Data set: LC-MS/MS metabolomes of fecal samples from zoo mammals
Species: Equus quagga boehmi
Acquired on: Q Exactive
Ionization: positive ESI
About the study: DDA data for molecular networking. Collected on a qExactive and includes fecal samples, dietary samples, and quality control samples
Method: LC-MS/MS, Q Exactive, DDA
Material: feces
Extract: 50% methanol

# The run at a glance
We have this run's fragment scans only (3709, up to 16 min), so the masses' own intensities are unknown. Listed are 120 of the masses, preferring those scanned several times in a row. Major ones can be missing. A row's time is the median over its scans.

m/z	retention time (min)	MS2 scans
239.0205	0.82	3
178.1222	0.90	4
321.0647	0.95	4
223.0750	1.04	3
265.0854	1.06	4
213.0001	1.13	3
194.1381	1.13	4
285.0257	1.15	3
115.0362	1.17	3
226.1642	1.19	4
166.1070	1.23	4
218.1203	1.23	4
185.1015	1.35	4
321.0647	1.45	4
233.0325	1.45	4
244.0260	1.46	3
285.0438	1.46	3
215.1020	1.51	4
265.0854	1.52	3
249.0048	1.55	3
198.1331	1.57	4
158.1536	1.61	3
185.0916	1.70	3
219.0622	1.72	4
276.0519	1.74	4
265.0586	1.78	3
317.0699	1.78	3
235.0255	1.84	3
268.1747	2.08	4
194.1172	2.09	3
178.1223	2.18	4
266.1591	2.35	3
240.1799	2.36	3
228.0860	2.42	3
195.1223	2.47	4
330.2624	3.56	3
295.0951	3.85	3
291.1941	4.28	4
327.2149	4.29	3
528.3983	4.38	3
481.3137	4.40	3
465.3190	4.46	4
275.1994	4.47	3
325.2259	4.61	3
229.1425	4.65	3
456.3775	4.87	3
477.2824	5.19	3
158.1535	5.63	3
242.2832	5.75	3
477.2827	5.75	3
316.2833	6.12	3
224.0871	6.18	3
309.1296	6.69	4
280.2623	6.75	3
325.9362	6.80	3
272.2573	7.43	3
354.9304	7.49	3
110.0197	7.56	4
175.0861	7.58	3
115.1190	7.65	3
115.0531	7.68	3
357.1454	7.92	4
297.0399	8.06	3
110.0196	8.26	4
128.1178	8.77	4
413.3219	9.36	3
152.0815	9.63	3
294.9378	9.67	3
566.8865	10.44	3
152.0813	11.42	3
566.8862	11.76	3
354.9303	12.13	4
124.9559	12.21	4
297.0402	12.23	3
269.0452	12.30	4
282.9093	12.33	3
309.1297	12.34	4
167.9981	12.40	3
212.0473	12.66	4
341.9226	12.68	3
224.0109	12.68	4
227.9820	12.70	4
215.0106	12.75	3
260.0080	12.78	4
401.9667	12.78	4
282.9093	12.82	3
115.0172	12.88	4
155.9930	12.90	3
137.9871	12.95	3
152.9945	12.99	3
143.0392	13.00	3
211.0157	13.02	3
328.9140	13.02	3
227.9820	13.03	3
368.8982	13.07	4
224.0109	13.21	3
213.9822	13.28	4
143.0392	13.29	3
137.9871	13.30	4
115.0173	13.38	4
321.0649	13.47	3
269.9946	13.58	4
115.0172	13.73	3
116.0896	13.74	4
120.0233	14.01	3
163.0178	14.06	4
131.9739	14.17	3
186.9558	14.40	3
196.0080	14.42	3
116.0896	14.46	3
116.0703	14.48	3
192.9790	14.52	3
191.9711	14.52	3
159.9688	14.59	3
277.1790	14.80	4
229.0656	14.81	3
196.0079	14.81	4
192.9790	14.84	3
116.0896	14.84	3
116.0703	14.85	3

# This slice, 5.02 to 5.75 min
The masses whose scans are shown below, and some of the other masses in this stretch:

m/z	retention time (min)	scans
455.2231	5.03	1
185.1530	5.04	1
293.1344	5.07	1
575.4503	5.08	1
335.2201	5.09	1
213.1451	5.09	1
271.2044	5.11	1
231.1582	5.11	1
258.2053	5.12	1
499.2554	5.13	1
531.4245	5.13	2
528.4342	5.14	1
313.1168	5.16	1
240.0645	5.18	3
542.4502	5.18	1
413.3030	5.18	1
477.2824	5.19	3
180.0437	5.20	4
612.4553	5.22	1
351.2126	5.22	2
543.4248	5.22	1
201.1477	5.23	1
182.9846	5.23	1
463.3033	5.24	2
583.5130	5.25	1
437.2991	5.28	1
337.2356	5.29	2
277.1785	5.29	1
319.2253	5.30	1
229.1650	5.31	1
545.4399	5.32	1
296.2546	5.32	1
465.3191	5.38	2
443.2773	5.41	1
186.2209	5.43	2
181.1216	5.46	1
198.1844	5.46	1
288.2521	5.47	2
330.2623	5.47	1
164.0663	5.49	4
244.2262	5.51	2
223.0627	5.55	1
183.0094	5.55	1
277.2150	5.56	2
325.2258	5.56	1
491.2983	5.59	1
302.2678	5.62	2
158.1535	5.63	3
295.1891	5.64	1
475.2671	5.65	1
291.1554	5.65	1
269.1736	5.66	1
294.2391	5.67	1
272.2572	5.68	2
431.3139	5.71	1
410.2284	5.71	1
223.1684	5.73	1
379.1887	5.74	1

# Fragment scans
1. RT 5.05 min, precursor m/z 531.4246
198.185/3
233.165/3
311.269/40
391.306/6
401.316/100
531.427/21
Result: C31H55N4O3+; most likely C31H54N4O3 as [M+H]+. No structure assigned. This scan alone may not settle the call. (p = 0.72).
Annotated peaks:
  531.427 C31H55N4O3+ (precursor)
  401.316 C25H41N2O2+
  391.306 C22H39N4O2+
  311.269 C18H35N2O2+

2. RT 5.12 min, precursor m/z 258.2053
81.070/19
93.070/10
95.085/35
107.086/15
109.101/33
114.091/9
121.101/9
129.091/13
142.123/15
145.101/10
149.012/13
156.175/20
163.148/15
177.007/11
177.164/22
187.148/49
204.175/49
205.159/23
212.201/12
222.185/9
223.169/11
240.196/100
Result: The ion is C14H28NO3+. (p = 0.98).
Annotated peaks:
  240.196 C14H26NO2+ loss of H2O
  223.169 C14H23O2+ loss of H2O + NH3
  222.185 C14H24NO+ loss of 2 H2O
  212.201 C13H26NO+ loss of CH2O2
  205.159 C14H21O+ loss of 2 H2O + NH3
  204.175 C14H22N+ loss of 3 H2O
  187.148 C14H19+
  177.164 C13H21+
  163.148 C12H19+
  156.175 C10H22N+
  145.101 C11H13+
  142.123 C8H16NO+
  129.091 C7H13O2+
  121.101 C9H13+
  114.091 C6H12NO+
  109.101 C8H13+
  107.086 C8H11+
  95.085 C7H11+
  93.070 C7H9+
  81.070 C6H9+

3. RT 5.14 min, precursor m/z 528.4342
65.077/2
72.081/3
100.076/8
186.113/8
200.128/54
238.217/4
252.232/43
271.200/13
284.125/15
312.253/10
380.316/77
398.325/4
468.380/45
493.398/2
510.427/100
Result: Mass differences fit H2O to 510.427. By mass alone: 100.076 C5H10NO+. Formula candidates: C29H58N3O5+, score 0.44. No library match.

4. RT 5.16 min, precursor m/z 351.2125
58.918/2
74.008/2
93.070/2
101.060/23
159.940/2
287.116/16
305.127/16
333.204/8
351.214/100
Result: Tentative composition C18H32NaO5+.

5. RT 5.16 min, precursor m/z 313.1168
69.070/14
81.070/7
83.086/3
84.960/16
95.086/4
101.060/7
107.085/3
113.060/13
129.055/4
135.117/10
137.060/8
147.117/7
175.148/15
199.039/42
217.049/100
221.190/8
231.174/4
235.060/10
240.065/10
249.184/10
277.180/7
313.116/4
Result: Formula candidates: C17H17N2O4+, score 0.54. If right, neutral C17H16N2O4, [M+H]+. Assuming C17H17N2O4+: fragments: 240.065 C14H10NO3+, 217.049 C12H9O4+, 199.039 C12H7O3+, 137.060 C8H9O2+, 129.055 C6H9O3+, 113.060 C6H9O2+, 101.060 C5H9O2+, 95.086 C7H11+, 81.070 C6H9+, 69.070 C5H9+. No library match.

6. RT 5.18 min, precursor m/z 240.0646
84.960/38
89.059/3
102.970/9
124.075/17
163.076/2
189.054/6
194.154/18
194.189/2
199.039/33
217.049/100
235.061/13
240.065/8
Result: Likely calcium adduct ion: CaC8H14N3O3+. (p = 0.84)

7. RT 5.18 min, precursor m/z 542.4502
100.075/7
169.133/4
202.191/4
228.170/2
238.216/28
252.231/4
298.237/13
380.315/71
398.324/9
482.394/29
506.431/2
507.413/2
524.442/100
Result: Tentative composition C30H60N3O5+. (p = 0.76).
Annotated peaks:
  524.442 C30H58N3O4+ loss of H2O
  482.394 C27H52N3O4+ loss of C3H8O
  380.315 C23H42NO3+
  298.237 C17H32NO3+
  252.231 C16H30NO+
  238.216 C15H28NO+
  202.191 C10H24N3O+
  100.075 C5H10NO+

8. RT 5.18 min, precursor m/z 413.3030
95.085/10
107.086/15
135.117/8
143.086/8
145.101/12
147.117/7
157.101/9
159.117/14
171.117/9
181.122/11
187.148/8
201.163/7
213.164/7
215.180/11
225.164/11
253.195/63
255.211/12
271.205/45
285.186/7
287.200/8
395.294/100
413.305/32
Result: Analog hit: diosgenin | CC1CCC2(OC1)OC1CC3C4CC=C5CC(O)CCC5(C)C4CCC3(C)C1C2C | [M+H-H2O]+ | delta +15.9949 | +O. 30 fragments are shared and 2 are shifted. That gives C27H41O3+. The scaffold is a hypothesis.
Annotated peaks:
  413.305 C27H41O3+ (precursor)
  395.294 C27H39O2+ loss of H2O
  287.200 C19H27O2+
  271.205 C19H27O+
  253.195 C19H25+
  225.164 C17H21+
  215.180 C16H23+
  213.164 C16H21+
  201.163 C15H21+
  187.148 C14H19+
  181.122 C11H17O2+
  171.117 C13H15+
  159.117 C12H15+
  157.101 C12H13+
  147.117 C11H15+
  145.101 C11H13+
  143.086 C11H11+
  135.117 C10H15+
  107.086 C8H11+
  95.085 C7H11+

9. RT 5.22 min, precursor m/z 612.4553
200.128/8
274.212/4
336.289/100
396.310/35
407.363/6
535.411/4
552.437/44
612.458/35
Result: Mass differences fit C2H4O2 to 552.437. Formula candidates: C33H62N3O7+, score 0.20. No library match.

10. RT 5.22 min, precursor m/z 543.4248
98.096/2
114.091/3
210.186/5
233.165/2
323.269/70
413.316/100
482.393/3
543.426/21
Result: Formula candidates: C32H55N4O3+, score 0.36. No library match.

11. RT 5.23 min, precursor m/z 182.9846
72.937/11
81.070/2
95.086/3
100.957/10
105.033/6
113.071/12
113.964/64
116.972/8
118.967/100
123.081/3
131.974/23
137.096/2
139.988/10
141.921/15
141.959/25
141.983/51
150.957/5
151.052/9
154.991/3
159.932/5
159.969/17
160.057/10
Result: Likely inorganic or metal-containing ion. (p = 0.80)

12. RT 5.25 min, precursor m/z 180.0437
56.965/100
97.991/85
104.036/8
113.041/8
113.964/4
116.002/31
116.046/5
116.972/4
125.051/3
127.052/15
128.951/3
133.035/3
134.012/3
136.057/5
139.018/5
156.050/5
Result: Likely calcium adduct ion: CaC6H10N3O+. (p = 0.94)

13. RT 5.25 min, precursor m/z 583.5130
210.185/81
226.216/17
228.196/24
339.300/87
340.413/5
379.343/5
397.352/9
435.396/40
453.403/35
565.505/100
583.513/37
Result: Mass differences fit H2O to 565.505. Formula candidates: C33H67N4O4+, score 0.53. If right, neutral C33H66N4O4, [M+H]+. Assuming C33H67N4O4+: peaks explained: 565.505 C33H65N4O3+, 435.396 C27H51N2O2+, 397.352 C22H45N4O2+, 379.343 C22H43N4O+, 339.300 C20H39N2O2+, 228.196 C13H26NO2+, 226.216 C14H28NO+, 210.185 C13H24NO+. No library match.

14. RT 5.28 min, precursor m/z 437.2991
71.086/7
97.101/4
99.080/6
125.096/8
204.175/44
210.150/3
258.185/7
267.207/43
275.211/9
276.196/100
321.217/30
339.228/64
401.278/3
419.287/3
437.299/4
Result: The ion is C24H41N2O5+. (p = 0.93).
Annotated peaks:
  437.299 C24H41N2O5+ (precursor)
  339.228 C18H31N2O4+ loss of C6H10O
  321.217 C18H29N2O3+
  276.196 C17H26NO2+
  267.207 C15H27N2O2+
  258.185 C17H24NO+
  204.175 C14H22N+
  125.096 C8H13O+
  99.080 C6H11O+
  97.101 C7H13+
  71.086 C5H11+

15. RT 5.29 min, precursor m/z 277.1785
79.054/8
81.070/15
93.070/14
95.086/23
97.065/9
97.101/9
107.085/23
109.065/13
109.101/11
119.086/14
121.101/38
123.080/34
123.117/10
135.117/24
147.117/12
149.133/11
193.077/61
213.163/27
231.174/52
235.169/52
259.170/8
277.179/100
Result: The ion is C17H25O3+. (p = 0.98).
Annotated peaks:
  277.179 C17H25O3+ (precursor)
  259.170 C17H23O2+ loss of H2O
  235.169 C15H23O2+ loss of C2H2O
  231.174 C16H23O+ loss of CH2O2
  213.163 C16H21+ loss of CH2O2 + H2O
  149.133 C11H17+
  147.117 C11H15+
  135.117 C10H15+
  123.117 C9H15+
  123.080 C8H11O+
  121.101 C9H13+
  119.086 C9H11+
  109.101 C8H13+
  109.065 C7H9O+
  107.085 C8H11+
  97.101 C7H13+
  97.065 C6H9O+
  95.086 C7H11+
  93.070 C7H9+
  81.070 C6H9+
  79.054 C6H7+
Ranked candidates for C17H24O3 [M+H]+:
  13-Keto-8(14)-Podocarpen-18-oic acid, CC1(C(=O)O)CCCC2(C)C3CCC(=O)C=C3CCC12 0.08
  CC(=O)OC1CC2C(C)(C)CCCC2(C)c2occc21 0.04
  none of these 0.88

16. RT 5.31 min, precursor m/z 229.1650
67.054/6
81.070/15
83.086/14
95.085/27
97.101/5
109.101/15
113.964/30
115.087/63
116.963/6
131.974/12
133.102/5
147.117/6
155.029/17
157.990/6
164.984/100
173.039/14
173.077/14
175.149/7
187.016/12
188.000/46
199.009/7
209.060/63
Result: The ion is C10H21N4O2+. This scan alone may not settle the call. Much of the strong signal is not assigned to this ion.

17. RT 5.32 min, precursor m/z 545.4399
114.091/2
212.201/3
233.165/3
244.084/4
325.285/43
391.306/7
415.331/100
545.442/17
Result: C32H57N4O3+; most likely C32H56N4O3 as [M+H]+. No structure assigned. (p = 0.86).
Annotated peaks:
  545.442 C32H57N4O3+ (precursor)
  415.331 C26H43N2O2+
  391.306 C22H39N4O2+
  325.285 C19H37N2O2+

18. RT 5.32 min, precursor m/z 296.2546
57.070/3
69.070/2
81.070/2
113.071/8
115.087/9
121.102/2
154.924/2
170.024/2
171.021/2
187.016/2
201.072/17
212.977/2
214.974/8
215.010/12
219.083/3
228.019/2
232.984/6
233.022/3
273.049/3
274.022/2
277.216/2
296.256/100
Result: The ion is C16H35NNaO2+. Another ion of the same compound would help confirm this.

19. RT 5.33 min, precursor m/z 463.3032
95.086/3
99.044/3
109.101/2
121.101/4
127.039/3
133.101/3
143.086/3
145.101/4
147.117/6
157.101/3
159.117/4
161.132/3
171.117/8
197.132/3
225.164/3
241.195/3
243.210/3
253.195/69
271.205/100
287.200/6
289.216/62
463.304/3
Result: C27H43O6+; most likely C27H42O6 as [M+H]+. No structure assigned. (p = 0.85).
Annotated peaks:
  463.304 C27H43O6+ (precursor)
  289.216 C19H29O2+
  287.200 C19H27O2+
  271.205 C19H27O+
  253.195 C19H25+
  171.117 C13H15+
  147.117 C11H15+
  145.101 C11H13+
  121.101 C9H13+

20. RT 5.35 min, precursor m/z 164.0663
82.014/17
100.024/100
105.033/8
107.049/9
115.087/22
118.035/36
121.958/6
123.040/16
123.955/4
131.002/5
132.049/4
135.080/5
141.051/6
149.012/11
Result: Likely magnesium adduct ion: MgC6H10N3O+. (p = 0.56)

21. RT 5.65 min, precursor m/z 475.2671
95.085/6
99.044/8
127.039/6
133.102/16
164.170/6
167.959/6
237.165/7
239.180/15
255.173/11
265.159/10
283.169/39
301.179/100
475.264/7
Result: The ion is C27H39O7+. (p = 0.97).
Annotated peaks:
  475.264 C27H39O7+ (precursor)
  301.179 C19H25O3+
  283.169 C19H23O2+
  265.159 C19H21O+
  255.173 C18H23O+
  239.180 C18H23+
  133.102 C10H13+
  127.039 C6H7O3+
  99.044 C5H7O2+
  95.085 C7H11+

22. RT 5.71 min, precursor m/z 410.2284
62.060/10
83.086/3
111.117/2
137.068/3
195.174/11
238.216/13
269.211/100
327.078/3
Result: lysophosphatidylethanolamine; LPE 13:1; C18H36NO7P; [M+H]+.
Annotated peaks:
  269.211 C16H29O3+
  238.216 C15H28NO+
  195.174 C13H23O+
  62.060 C2H8NO+

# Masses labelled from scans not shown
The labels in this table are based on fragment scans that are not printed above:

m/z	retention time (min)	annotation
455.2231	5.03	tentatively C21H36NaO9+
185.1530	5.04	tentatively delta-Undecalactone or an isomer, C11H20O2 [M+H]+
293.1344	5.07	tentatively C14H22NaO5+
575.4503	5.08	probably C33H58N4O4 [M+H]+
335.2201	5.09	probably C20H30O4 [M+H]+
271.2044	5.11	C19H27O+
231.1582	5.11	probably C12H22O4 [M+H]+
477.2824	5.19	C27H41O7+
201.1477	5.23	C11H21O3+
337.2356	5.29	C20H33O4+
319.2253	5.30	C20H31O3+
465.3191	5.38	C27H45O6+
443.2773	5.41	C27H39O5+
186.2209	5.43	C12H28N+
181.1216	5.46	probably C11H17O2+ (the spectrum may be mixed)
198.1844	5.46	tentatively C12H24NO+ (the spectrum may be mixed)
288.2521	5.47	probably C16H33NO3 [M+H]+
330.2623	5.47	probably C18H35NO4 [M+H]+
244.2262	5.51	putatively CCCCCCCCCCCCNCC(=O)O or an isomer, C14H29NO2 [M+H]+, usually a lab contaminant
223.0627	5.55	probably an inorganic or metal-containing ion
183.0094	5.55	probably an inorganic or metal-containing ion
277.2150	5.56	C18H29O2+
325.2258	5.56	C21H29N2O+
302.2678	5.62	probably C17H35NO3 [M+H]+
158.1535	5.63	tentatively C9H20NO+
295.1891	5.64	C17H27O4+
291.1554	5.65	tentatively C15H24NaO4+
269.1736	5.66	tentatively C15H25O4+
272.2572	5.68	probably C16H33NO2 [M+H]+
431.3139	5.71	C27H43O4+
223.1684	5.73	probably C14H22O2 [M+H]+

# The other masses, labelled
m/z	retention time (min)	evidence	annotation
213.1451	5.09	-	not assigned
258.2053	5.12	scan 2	C14H28NO3+
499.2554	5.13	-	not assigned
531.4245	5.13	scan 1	probably C31H54N4O3 [M+H]+
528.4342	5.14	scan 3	not assigned
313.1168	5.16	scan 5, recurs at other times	not assigned (perhaps background, or a peak's tail)
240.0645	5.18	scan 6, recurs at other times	probably a calcium adduct ion (perhaps background, or a peak's tail)
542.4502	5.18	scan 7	tentatively C30H60N3O5+
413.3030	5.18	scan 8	C27H41O3+
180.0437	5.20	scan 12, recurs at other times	probably a calcium adduct ion (perhaps background, or a peak's tail)
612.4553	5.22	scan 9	not assigned
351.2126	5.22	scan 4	tentatively C18H32NaO5+
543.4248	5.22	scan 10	not assigned
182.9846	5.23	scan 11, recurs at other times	probably an inorganic or metal-containing ion (perhaps background, or a peak's tail)
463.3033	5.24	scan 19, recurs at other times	probably C27H42O6 [M+H]+ (perhaps background, or a peak's tail)
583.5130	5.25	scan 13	not assigned
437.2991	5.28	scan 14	C24H41N2O5+
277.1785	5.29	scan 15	C17H25O3+
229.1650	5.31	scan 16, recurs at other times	probably C10H21N4O2+ (the spectrum may be mixed) (perhaps background, or a peak's tail)
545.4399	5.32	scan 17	probably C32H56N4O3 [M+H]+
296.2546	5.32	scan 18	probably C16H35NNaO2+
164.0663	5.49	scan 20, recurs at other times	probably a magnesium adduct ion (perhaps background, or a peak's tail)
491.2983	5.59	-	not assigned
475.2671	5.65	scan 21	C27H39O7+
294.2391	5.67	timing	probably [M+Na]+ of the molecule that gives 272.2572 (C16H33NO2)
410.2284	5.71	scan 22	LPE 13:1, C18H36NO7P [M+H]+
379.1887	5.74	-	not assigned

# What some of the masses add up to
- At 5.68 min, 2 masses probably come from one molecule, C16H33NO2: 272.2572 [M+H]+ and 294.2391 [M+Na]+.